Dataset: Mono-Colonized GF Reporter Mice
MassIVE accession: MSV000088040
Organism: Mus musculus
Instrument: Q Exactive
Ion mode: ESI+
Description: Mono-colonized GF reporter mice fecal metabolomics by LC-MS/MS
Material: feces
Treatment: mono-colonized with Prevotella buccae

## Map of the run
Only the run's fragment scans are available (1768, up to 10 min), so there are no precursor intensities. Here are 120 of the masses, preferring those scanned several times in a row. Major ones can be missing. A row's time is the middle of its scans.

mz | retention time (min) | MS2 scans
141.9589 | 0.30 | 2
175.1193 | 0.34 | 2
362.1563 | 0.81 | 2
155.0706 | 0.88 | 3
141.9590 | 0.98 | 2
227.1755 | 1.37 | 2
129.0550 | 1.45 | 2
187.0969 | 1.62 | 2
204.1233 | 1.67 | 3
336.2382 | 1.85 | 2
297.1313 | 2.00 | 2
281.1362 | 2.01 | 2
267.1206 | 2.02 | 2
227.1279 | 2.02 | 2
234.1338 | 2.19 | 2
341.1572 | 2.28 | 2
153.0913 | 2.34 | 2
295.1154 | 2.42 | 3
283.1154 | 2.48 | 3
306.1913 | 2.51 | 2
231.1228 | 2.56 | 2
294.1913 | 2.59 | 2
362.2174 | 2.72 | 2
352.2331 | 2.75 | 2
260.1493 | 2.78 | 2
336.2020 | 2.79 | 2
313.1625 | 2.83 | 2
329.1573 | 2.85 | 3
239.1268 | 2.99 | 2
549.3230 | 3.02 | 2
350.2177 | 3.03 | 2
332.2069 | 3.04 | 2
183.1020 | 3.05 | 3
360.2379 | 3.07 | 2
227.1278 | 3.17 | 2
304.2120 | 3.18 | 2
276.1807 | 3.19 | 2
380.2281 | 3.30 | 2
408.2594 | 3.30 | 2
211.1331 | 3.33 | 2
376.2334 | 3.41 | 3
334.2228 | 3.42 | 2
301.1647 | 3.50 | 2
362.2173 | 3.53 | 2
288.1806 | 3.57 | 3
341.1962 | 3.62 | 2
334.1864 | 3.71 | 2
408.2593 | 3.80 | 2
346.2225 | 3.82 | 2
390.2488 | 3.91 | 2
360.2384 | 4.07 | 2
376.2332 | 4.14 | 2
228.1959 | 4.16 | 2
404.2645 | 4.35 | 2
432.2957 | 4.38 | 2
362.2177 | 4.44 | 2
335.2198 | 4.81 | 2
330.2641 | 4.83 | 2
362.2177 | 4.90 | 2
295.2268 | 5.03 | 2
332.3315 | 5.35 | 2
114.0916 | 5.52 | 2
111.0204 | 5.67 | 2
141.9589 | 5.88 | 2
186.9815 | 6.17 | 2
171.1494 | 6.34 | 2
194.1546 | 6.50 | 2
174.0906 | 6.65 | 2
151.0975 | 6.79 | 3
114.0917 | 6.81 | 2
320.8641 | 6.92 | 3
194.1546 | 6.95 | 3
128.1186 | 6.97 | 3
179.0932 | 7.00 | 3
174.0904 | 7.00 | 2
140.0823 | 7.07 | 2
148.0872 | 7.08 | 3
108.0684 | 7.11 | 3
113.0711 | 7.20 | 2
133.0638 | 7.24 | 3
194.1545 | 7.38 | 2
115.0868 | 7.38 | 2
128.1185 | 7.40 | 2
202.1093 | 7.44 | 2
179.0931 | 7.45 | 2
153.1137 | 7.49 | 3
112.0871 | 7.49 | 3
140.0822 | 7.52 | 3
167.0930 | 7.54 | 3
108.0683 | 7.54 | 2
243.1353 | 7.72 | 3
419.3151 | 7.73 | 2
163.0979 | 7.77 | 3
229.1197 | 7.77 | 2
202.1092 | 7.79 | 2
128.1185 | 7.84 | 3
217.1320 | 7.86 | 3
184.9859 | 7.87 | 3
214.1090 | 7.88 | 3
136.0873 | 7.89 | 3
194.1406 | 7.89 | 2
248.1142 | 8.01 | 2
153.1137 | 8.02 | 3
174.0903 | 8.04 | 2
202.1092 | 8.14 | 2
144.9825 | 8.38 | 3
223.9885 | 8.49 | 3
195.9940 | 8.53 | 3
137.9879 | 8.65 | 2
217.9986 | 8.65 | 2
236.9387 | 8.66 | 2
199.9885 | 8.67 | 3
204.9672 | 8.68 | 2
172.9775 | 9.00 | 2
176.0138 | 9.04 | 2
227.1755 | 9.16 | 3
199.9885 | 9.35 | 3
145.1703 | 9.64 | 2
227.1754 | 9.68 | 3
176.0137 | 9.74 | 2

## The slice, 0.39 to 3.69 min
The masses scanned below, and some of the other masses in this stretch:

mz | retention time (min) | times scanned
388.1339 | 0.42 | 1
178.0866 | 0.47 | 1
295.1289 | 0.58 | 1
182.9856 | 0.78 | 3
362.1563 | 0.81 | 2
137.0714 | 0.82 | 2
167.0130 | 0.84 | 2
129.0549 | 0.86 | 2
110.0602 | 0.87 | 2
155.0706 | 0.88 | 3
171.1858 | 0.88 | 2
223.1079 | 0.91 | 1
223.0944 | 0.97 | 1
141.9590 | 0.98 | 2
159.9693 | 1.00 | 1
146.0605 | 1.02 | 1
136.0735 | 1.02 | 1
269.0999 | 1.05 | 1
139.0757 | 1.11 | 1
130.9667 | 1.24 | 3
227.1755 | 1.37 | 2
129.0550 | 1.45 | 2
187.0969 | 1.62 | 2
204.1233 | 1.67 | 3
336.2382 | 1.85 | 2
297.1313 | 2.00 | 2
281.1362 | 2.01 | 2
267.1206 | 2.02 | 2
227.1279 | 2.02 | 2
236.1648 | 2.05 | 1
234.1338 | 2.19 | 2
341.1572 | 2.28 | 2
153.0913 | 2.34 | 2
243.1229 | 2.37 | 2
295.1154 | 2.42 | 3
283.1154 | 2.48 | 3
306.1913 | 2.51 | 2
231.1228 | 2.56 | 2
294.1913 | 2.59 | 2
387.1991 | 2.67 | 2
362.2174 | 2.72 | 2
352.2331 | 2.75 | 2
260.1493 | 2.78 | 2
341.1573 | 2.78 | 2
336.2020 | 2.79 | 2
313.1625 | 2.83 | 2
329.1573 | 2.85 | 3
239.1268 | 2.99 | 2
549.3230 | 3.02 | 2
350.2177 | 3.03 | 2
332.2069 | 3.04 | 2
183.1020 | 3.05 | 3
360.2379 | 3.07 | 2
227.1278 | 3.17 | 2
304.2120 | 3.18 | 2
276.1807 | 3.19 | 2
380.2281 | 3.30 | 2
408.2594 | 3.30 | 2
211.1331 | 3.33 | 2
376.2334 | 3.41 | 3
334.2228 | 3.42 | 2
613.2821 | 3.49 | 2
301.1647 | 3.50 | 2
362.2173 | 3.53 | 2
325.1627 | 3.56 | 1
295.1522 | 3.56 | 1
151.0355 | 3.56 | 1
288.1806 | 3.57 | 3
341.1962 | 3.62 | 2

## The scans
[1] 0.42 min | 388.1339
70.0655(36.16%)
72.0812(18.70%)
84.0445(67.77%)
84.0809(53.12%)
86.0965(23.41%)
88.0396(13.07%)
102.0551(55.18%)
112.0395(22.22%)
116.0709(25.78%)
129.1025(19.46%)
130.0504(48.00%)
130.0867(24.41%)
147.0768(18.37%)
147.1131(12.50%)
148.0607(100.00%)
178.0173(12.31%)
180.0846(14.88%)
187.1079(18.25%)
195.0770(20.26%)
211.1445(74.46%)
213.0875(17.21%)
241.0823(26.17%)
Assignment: Tentative composition C15H22N3O9+.
Ranked candidates for C15H21N3O9 [M+H]+: 0.11 O=C(O)CCC(NC(=O)C(CCC(=O)O)NC(=O)C1CCC(=O)N1)C(=O)O (in silico); 0.89 something else
Peak assignments: m/z 70.0655 C4H8N+; m/z 72.0812 C4H10N+; m/z 84.0445 C4H6NO+; m/z 84.0809 C5H10N+; m/z 86.0965 C5H12N+; m/z 88.0396 C3H6NO2+; m/z 102.0551 C4H8NO2+; m/z 112.0395 C5H6NO2+; m/z 116.0709 C5H10NO2+; m/z 129.1025 C6H13N2O+; m/z 130.0504 C5H8NO3+; m/z 130.0867 C6H12NO2+; m/z 147.0768 C5H11N2O3+; m/z 147.1131 C6H15N2O2+; m/z 148.0607 C5H10NO4+; m/z 187.1079 C8H15N2O3+; m/z 195.0770 C9H11N2O3+ (loss of C6H11NO6); m/z 211.1445 C11H19N2O2+ (loss of C4H3NO7); m/z 213.0875 C9H13N2O4+ (loss of C6H9NO5); m/z 241.0823 C10H13N2O5+ (loss of C5H9NO4)

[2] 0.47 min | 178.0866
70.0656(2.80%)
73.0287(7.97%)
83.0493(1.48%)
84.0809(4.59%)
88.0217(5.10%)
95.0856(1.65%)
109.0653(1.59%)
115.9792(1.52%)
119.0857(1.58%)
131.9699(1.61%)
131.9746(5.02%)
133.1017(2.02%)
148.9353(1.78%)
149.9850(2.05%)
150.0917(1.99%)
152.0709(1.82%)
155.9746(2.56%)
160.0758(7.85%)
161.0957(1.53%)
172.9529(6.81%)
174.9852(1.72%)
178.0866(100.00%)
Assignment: Likely formula C10H11NO2 ([M+H]+, ion C10H12NO2+).

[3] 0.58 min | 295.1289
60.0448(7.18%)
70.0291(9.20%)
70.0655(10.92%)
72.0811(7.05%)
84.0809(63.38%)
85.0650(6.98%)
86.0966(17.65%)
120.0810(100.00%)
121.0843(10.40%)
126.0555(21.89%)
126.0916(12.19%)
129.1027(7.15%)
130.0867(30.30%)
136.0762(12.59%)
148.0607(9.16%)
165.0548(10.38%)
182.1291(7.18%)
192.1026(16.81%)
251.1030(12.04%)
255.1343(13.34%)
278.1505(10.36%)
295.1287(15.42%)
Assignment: Likely formula C14H18N2O5 ([M+H]+, ion C14H19N2O5+). Class: Carboxylic acids and derivatives.
Peak assignments: m/z 60.0448 C2H6NO+; m/z 70.0291 C3H4NO+; m/z 70.0655 C4H8N+; m/z 72.0811 C4H10N+; m/z 84.0809 C5H10N+; m/z 85.0650 C5H9O+; m/z 86.0966 C5H12N+; m/z 120.0810 C8H10N+ (loss of C6H9NO5); m/z 126.0555 C6H8NO2+ (loss of C8H11NO3); m/z 126.0916 C7H12NO+ (loss of C7H7NO4); m/z 129.1027 C6H13N2O+ (loss of C8H6O4); m/z 130.0867 C6H12NO2+ (loss of C8H7NO3); m/z 136.0762 C8H10NO+ (loss of C6H9NO4); m/z 148.0607 C5H10NO4+ (loss of C9H9NO); m/z 165.0548 C9H9O3+ (loss of C5H10N2O2); m/z 192.1026 C11H14NO2+ (loss of C3H5NO3); m/z 251.1030 C12H15N2O4+ (loss of C2H4O); m/z 295.1287 precursor

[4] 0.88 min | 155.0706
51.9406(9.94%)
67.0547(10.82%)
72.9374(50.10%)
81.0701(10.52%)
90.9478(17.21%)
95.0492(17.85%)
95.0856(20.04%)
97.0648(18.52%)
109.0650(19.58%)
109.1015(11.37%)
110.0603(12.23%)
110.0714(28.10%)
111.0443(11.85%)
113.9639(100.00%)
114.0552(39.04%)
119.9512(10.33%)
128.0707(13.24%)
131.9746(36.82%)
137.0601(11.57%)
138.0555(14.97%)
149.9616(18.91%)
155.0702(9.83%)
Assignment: Composition C8H11O3+; not identified further. This scan alone may not settle the call. Some main peaks are unassigned, so the spectrum may be mixed.

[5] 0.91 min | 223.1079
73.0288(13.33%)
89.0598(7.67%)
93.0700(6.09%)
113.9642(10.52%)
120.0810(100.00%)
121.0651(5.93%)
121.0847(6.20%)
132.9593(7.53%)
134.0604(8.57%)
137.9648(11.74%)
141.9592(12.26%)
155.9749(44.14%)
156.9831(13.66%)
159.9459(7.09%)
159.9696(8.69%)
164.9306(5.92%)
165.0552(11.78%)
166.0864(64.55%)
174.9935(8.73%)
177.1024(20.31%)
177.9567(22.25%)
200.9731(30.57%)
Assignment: [M+H]+ of C11H14N2O3; probably Glycyl-phenylalanine, NCC(=O)NC(Cc1ccccc1)C(=O)O or a near isomer.
Peak assignments: m/z 73.0288 C3H5O2+ (loss of C8H10N2O); m/z 93.0700 C7H9+ (loss of C4H6N2O3); m/z 120.0810 C8H10N+ (loss of C3H5NO3); m/z 121.0651 C8H9O+ (loss of C3H6N2O2); m/z 134.0604 C8H8NO+ (loss of C3H7NO2); m/z 165.0552 C9H9O3+ (loss of C2H6N2); m/z 166.0864 C9H12NO2+ (loss of C2H3NO); m/z 177.1024 C10H13N2O+ (loss of CH2O2)

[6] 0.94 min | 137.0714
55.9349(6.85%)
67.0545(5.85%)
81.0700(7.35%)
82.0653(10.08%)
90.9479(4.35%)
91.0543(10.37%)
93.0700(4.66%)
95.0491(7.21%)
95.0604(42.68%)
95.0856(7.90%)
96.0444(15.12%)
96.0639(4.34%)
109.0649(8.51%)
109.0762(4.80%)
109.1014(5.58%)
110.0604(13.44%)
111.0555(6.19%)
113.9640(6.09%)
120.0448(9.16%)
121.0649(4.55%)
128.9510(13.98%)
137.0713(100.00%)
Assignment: Tentative composition C7H9N2O+. This scan alone may not settle the call.
Peak assignments: m/z 67.0545 C5H7+ (loss of C2H2N2O); m/z 81.0700 C6H9+ (loss of CN2O); m/z 82.0653 C5H8N+ (loss of C2HNO); m/z 95.0491 C6H7O+ (loss of CH2N2); m/z 95.0604 C5H7N2+ (loss of C2H2O); m/z 96.0444 C5H6NO+ (loss of C2H3N); m/z 109.0762 C6H9N2+ (loss of CO); m/z 110.0604 C6H8NO+ (loss of HCN); m/z 111.0555 C5H7N2O+ (loss of C2H2); m/z 120.0448 C7H6NO+ (loss of NH3); m/z 137.0713 precursor

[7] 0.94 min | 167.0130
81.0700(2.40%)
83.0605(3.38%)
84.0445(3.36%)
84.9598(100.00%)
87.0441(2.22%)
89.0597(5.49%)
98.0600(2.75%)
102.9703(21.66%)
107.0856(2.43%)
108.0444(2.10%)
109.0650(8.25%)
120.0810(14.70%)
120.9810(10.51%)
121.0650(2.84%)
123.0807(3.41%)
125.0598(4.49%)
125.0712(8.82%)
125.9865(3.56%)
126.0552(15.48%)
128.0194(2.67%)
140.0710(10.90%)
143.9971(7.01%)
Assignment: Reads as calcium adduct ion (CaC5H7N2O2+).

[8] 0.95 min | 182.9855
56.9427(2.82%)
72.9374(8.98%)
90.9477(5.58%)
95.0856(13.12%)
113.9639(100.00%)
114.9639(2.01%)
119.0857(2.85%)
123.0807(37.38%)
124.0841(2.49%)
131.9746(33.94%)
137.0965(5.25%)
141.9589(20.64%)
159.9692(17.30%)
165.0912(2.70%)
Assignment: Reads as inorganic or metal-containing ion.

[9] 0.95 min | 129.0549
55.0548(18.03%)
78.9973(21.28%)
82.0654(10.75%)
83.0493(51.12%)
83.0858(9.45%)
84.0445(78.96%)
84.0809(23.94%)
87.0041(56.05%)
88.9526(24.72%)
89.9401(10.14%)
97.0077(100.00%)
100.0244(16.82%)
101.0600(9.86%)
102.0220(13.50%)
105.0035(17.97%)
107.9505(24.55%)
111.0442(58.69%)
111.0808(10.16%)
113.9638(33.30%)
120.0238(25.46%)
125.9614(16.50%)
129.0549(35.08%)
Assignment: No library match. No confident formula. Neutral losses: H2O to 111.0442, CH2O2 to 83.0493, C2H2O3 to 55.0548. Small ions: 111.0442 C6H7O2+, 101.0600 C5H9O2+, 84.0445 C4H6NO+, 83.0493 C5H7O+, 55.0548 C4H7+. Possible markers: 84.0445 (glutamate or glutamine fragment).

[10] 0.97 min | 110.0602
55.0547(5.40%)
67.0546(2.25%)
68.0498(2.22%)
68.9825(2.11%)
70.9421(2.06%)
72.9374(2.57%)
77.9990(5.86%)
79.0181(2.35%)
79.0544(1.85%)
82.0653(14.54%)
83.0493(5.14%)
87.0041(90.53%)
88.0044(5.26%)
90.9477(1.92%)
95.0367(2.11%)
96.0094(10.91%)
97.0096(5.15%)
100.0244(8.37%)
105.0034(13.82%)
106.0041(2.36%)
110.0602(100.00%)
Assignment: Composition C6H8NO+; not identified further. This scan alone may not settle the call. Some main peaks are unassigned, so the spectrum may be mixed.

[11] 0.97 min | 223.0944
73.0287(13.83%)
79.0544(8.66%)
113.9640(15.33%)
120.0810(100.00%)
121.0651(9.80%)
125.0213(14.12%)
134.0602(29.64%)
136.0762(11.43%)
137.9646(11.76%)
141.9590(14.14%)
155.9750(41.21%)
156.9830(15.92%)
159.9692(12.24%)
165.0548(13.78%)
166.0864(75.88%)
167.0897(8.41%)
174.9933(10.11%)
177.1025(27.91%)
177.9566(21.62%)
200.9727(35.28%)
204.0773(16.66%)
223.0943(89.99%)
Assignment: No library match. No confident formula. Small ions: 120.0810 C8H10N+, 79.0544 C6H7+, 73.0287 C3H5O2+. Possible markers: 120.0810 (phenylalanine immonium).

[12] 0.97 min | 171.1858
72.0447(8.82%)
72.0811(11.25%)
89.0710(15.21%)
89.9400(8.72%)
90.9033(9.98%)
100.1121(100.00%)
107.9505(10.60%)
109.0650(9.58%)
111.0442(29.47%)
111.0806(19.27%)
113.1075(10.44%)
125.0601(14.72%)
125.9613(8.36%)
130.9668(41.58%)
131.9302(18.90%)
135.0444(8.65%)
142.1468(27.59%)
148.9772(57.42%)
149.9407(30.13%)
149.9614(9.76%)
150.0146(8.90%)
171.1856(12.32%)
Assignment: Composition C10H23N2+; not identified further. This scan alone may not settle the call. Some main peaks are unassigned, so the spectrum may be mixed.

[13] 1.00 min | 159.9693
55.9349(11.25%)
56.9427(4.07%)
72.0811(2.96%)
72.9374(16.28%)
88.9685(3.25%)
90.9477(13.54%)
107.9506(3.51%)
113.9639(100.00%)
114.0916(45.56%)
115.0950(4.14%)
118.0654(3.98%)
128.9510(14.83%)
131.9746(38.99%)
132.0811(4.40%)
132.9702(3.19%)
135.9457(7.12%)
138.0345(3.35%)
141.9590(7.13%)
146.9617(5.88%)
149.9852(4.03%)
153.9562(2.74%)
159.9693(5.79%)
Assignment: Reads as inorganic or metal-containing ion.

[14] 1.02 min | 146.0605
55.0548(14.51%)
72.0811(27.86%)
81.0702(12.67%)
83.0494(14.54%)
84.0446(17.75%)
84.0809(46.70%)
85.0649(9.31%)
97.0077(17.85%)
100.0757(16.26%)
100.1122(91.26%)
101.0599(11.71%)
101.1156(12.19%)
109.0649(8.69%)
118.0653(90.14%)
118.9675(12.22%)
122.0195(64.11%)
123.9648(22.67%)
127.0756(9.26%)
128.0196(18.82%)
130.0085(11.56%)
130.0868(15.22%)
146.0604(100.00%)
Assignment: Composition C9H8NO+; not identified further. This scan alone may not settle the call. Some main peaks are unassigned, so the spectrum may be mixed.

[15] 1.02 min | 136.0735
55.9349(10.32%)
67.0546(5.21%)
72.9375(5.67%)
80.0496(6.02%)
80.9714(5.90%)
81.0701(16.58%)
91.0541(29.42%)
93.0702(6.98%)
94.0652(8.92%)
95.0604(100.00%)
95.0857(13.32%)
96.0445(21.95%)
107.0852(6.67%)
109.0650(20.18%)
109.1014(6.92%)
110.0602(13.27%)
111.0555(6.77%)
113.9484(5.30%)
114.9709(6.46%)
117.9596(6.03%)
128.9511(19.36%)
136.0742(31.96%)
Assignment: Tentative composition C8H10NO+.

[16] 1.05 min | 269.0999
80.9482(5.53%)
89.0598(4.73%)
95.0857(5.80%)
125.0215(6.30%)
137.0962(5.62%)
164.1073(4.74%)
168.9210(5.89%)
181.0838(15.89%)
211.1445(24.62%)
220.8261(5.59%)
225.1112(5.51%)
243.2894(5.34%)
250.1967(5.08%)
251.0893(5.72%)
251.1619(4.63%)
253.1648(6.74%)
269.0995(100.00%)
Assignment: Composition C11H18NaO6+; not identified further. This scan alone may not settle the call.

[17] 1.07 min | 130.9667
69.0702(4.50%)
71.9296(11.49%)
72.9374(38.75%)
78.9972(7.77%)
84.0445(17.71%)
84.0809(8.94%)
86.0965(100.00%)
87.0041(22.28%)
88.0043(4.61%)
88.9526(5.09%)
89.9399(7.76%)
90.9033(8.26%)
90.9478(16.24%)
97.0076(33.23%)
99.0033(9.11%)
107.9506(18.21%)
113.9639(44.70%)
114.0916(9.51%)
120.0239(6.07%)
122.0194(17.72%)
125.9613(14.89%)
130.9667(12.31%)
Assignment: Reads as iron adduct ion (FeC2H5NO2+).

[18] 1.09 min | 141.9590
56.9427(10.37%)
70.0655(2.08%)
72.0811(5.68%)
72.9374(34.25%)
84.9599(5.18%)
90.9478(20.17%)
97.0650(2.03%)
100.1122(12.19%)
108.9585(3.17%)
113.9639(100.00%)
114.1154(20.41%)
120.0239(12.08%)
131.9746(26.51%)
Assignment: Reads as inorganic or metal-containing ion.

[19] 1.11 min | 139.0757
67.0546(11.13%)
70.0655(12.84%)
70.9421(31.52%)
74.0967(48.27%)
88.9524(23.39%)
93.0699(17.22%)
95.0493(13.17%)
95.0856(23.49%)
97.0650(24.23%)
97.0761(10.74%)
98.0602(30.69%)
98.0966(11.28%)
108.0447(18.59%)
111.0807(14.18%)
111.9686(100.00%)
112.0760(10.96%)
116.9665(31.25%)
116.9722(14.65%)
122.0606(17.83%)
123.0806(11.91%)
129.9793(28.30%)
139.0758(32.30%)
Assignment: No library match. No confident formula. Neutral losses: CO to 111.0807, C2H2O to 97.0650, CO2 to 95.0856, CH2O2 to 93.0699. Small ions: 111.0807 C7H11O+, 108.0447 C6H6NO+, 98.0602 C5H8NO+, 97.0761 C5H9N2+, 97.0650 C6H9O+, 95.0856 C7H11+, 95.0493 C6H7O+, 93.0699 C7H9+, 74.0967 C4H12N+, 70.0655 C4H8N+, 67.0546 C5H7+.

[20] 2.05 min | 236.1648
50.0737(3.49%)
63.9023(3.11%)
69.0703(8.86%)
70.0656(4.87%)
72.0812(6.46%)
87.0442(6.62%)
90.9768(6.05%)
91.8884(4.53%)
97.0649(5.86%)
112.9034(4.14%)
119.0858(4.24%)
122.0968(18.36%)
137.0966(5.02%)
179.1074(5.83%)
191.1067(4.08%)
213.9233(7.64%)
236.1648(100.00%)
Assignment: Likely formula C14H21NO2 ([M+H]+, ion C14H22NO2+).
Ranked candidates for C14H21NO2 [M+H]+: 0.18 Amyleine, CCC(C)(CN(C)C)OC(=O)c1ccccc1; 0.82 something else
Peak assignments: m/z 69.0703 C5H9+ (loss of C9H13NO2); m/z 70.0656 C4H8N+ (loss of C10H14O2); m/z 72.0812 C4H10N+ (loss of C10H12O2); m/z 87.0442 C4H7O2+ (loss of C10H15N); m/z 97.0649 C6H9O+ (loss of C8H13NO); m/z 119.0858 C9H11+ (loss of C5H11NO2); m/z 122.0968 C8H12N+ (loss of C6H10O2); m/z 137.0966 C9H13O+ (loss of C5H9NO); m/z 179.1074 C11H15O2+ (loss of C3H7N); m/z 191.1067 C12H15O2+ (loss of C2H7N); m/z 236.1648 precursor

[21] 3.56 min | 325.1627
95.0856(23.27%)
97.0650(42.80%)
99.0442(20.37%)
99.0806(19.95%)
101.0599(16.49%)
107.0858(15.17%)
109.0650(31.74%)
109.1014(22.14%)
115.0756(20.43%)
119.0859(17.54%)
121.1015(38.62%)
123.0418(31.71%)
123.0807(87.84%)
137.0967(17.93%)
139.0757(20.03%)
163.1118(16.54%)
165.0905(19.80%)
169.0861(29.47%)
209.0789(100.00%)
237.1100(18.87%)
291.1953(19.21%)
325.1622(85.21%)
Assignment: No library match. Candidate ion formulas, none certain: C15H26NaO6+, score 0.17. Small ions: 137.0967 C9H13O+, 121.1015 C9H13+, 119.0859 C9H11+, 115.0756 C6H11O2+, 109.1014 C8H13+, 109.0650 C7H9O+, 107.0858 C8H11+, 101.0599 C5H9O2+, 99.0806 C6H11O+, 99.0442 C5H7O2+, 97.0650 C6H9O+, 95.0856 C7H11+.

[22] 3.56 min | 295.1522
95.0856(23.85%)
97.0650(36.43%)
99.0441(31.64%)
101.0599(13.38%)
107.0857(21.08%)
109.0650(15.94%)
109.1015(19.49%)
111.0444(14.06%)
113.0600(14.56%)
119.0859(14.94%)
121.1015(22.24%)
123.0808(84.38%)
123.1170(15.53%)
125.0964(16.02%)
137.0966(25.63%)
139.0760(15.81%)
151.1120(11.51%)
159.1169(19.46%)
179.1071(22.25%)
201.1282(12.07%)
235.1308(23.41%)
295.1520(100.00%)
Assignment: Tentative composition C14H24NaO5+. This ion alone may not settle the call.
Peak assignments: m/z 95.0856 C7H11+; m/z 97.0650 C6H9O+ (loss of C8H15NaO4); m/z 99.0441 C5H7O2+ (loss of C9H17NaO3); m/z 101.0599 C5H9O2+ (loss of C9H15NaO3); m/z 107.0857 C8H11+ (loss of C6H13NaO5); m/z 109.0650 C7H9O+ (loss of C7H15NaO4); m/z 109.1015 C8H13+ (loss of C6H11NaO5); m/z 111.0444 C6H7O2+ (loss of C8H17NaO3); m/z 113.0600 C6H9O2+ (loss of C8H15NaO3); m/z 119.0859 C9H11+; m/z 121.1015 C9H13+ (loss of C5H11NaO5); m/z 123.1170 C9H15+ (loss of C5H9NaO5); m/z 125.0964 C8H13O+ (loss of C6H11NaO4); m/z 137.0966 C9H13O+ (loss of C5H11NaO4); m/z 139.0760 C8H11O2+ (loss of C6H13NaO3); m/z 151.1120 C10H15O+ (loss of C4H9NaO4); m/z 159.1169 C12H15+; m/z 179.1071 C11H15O2+; m/z 201.1282 C14H17O+; m/z 235.1308 C12H20NaO3+ (loss of C2H4O2); m/z 295.1520 precursor

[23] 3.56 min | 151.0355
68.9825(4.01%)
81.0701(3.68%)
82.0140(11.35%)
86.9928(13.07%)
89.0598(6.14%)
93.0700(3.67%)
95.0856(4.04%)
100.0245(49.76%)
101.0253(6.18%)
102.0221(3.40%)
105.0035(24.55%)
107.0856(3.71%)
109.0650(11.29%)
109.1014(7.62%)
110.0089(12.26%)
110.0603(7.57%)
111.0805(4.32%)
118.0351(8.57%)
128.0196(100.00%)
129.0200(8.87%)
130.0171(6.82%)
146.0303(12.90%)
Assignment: Reads as magnesium adduct ion (MgC5H7N2O2+).

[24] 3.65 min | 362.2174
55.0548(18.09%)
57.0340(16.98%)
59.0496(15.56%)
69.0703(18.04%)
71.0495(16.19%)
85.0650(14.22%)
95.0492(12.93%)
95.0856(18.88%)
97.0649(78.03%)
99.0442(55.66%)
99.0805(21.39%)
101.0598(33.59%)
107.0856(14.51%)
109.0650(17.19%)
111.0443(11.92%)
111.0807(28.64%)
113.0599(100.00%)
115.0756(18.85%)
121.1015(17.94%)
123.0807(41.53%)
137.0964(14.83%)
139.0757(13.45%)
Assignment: Likely formula C17H28O7 ([M+NH4]+, ion C17H32NO7+).
Peak assignments: m/z 55.0548 C4H7+; m/z 57.0340 C3H5O+; m/z 59.0496 C3H7O+; m/z 69.0703 C5H9+; m/z 71.0495 C4H7O+; m/z 85.0650 C5H9O+; m/z 95.0492 C6H7O+; m/z 95.0856 C7H11+; m/z 97.0649 C6H9O+; m/z 99.0442 C5H7O2+; m/z 99.0805 C6H11O+; m/z 101.0598 C5H9O2+; m/z 107.0856 C8H11+; m/z 109.0650 C7H9O+; m/z 111.0443 C6H7O2+; m/z 111.0807 C7H11O+; m/z 113.0599 C6H9O2+; m/z 115.0756 C6H11O2+; m/z 121.1015 C9H13+; m/z 137.0964 C9H13O+; m/z 139.0757 C8H11O2+

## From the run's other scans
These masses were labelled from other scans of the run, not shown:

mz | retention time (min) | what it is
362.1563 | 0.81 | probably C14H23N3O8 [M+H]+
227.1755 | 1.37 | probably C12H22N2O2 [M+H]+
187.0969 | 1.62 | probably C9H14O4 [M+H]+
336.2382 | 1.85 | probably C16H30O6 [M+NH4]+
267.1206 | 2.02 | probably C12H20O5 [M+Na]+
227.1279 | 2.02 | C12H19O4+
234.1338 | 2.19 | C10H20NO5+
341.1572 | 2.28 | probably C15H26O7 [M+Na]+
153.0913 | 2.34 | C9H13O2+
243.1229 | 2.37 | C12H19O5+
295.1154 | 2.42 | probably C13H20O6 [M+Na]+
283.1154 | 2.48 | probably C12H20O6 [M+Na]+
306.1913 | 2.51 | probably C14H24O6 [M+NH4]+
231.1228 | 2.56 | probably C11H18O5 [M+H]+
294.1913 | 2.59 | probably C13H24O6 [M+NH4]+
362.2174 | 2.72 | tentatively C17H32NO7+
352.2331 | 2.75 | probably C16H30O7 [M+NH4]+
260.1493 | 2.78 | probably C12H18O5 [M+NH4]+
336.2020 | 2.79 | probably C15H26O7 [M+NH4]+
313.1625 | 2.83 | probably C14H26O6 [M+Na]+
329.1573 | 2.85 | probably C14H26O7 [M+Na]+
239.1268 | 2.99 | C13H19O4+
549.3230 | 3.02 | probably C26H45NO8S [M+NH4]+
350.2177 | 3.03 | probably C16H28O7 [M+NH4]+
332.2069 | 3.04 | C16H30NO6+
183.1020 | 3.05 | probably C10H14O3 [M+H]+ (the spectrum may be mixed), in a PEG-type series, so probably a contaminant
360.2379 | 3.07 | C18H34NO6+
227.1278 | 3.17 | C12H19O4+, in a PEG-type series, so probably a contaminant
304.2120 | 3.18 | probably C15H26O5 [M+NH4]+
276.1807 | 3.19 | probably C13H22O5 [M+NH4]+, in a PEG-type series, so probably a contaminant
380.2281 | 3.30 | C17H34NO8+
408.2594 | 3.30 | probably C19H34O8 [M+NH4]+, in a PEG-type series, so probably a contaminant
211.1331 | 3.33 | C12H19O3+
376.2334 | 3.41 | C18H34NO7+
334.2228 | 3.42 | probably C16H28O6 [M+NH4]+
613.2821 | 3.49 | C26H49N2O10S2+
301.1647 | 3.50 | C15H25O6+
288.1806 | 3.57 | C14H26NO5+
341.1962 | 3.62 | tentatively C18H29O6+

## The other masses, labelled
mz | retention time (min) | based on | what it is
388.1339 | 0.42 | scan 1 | tentatively C15H22N3O9+
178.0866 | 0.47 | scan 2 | probably C10H11NO2 [M+H]+
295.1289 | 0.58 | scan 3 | probably C14H18N2O5 [M+H]+
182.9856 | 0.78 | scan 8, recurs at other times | probably an inorganic or metal-containing ion (perhaps background, or a peak's tail)
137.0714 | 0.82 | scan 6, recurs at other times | tentatively C7H9N2O+ (perhaps background, or a peak's tail)
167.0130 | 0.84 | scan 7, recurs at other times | probably a calcium adduct ion (perhaps background, or a peak's tail)
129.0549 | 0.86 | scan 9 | unknown
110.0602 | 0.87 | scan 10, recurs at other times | probably C6H8NO+ (the spectrum may be mixed) (perhaps background, or a peak's tail)
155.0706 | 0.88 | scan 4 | probably C8H11O3+ (the spectrum may be mixed)
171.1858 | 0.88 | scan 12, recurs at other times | probably C10H23N2+ (the spectrum may be mixed) (perhaps background, or a peak's tail)
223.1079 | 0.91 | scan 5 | likely Glycyl-phenylalanine or an isomer, C11H14N2O3 [M+H]+
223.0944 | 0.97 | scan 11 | unknown
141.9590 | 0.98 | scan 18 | probably an inorganic or metal-containing ion
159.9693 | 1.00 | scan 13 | probably an inorganic or metal-containing ion
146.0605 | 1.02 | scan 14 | probably C9H8NO+ (the spectrum may be mixed)
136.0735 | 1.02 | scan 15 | tentatively C8H10NO+
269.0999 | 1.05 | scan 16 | probably C11H18NaO6+
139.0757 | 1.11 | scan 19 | unknown
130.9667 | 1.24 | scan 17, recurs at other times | probably an iron adduct ion (perhaps background, or a peak's tail)
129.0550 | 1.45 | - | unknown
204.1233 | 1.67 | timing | probably [M+NH4]+ of the molecule that gives 187.0969 (C9H14O4)
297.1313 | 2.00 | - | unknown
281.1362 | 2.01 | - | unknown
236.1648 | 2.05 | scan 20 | probably C14H21NO2 [M+H]+
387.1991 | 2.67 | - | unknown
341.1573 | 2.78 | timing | probably [M+Na]+ of the molecule that gives 336.2020 (C15H26O7)
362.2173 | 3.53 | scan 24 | probably C17H28O7 [M+NH4]+
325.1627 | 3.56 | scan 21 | unknown
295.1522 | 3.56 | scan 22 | tentatively C14H24NaO5+
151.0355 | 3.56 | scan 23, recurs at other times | probably a magnesium adduct ion (perhaps background, or a peak's tail)

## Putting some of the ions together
- At 1.62 min, 2 masses probably come from one molecule, C9H14O4: 187.0969 [M+H]+ and 204.1233 [M+NH4]+.
- At 2.79 min, 2 masses probably come from one molecule, C15H26O7: 336.2020 [M+NH4]+ and 341.1573 [M+Na]+.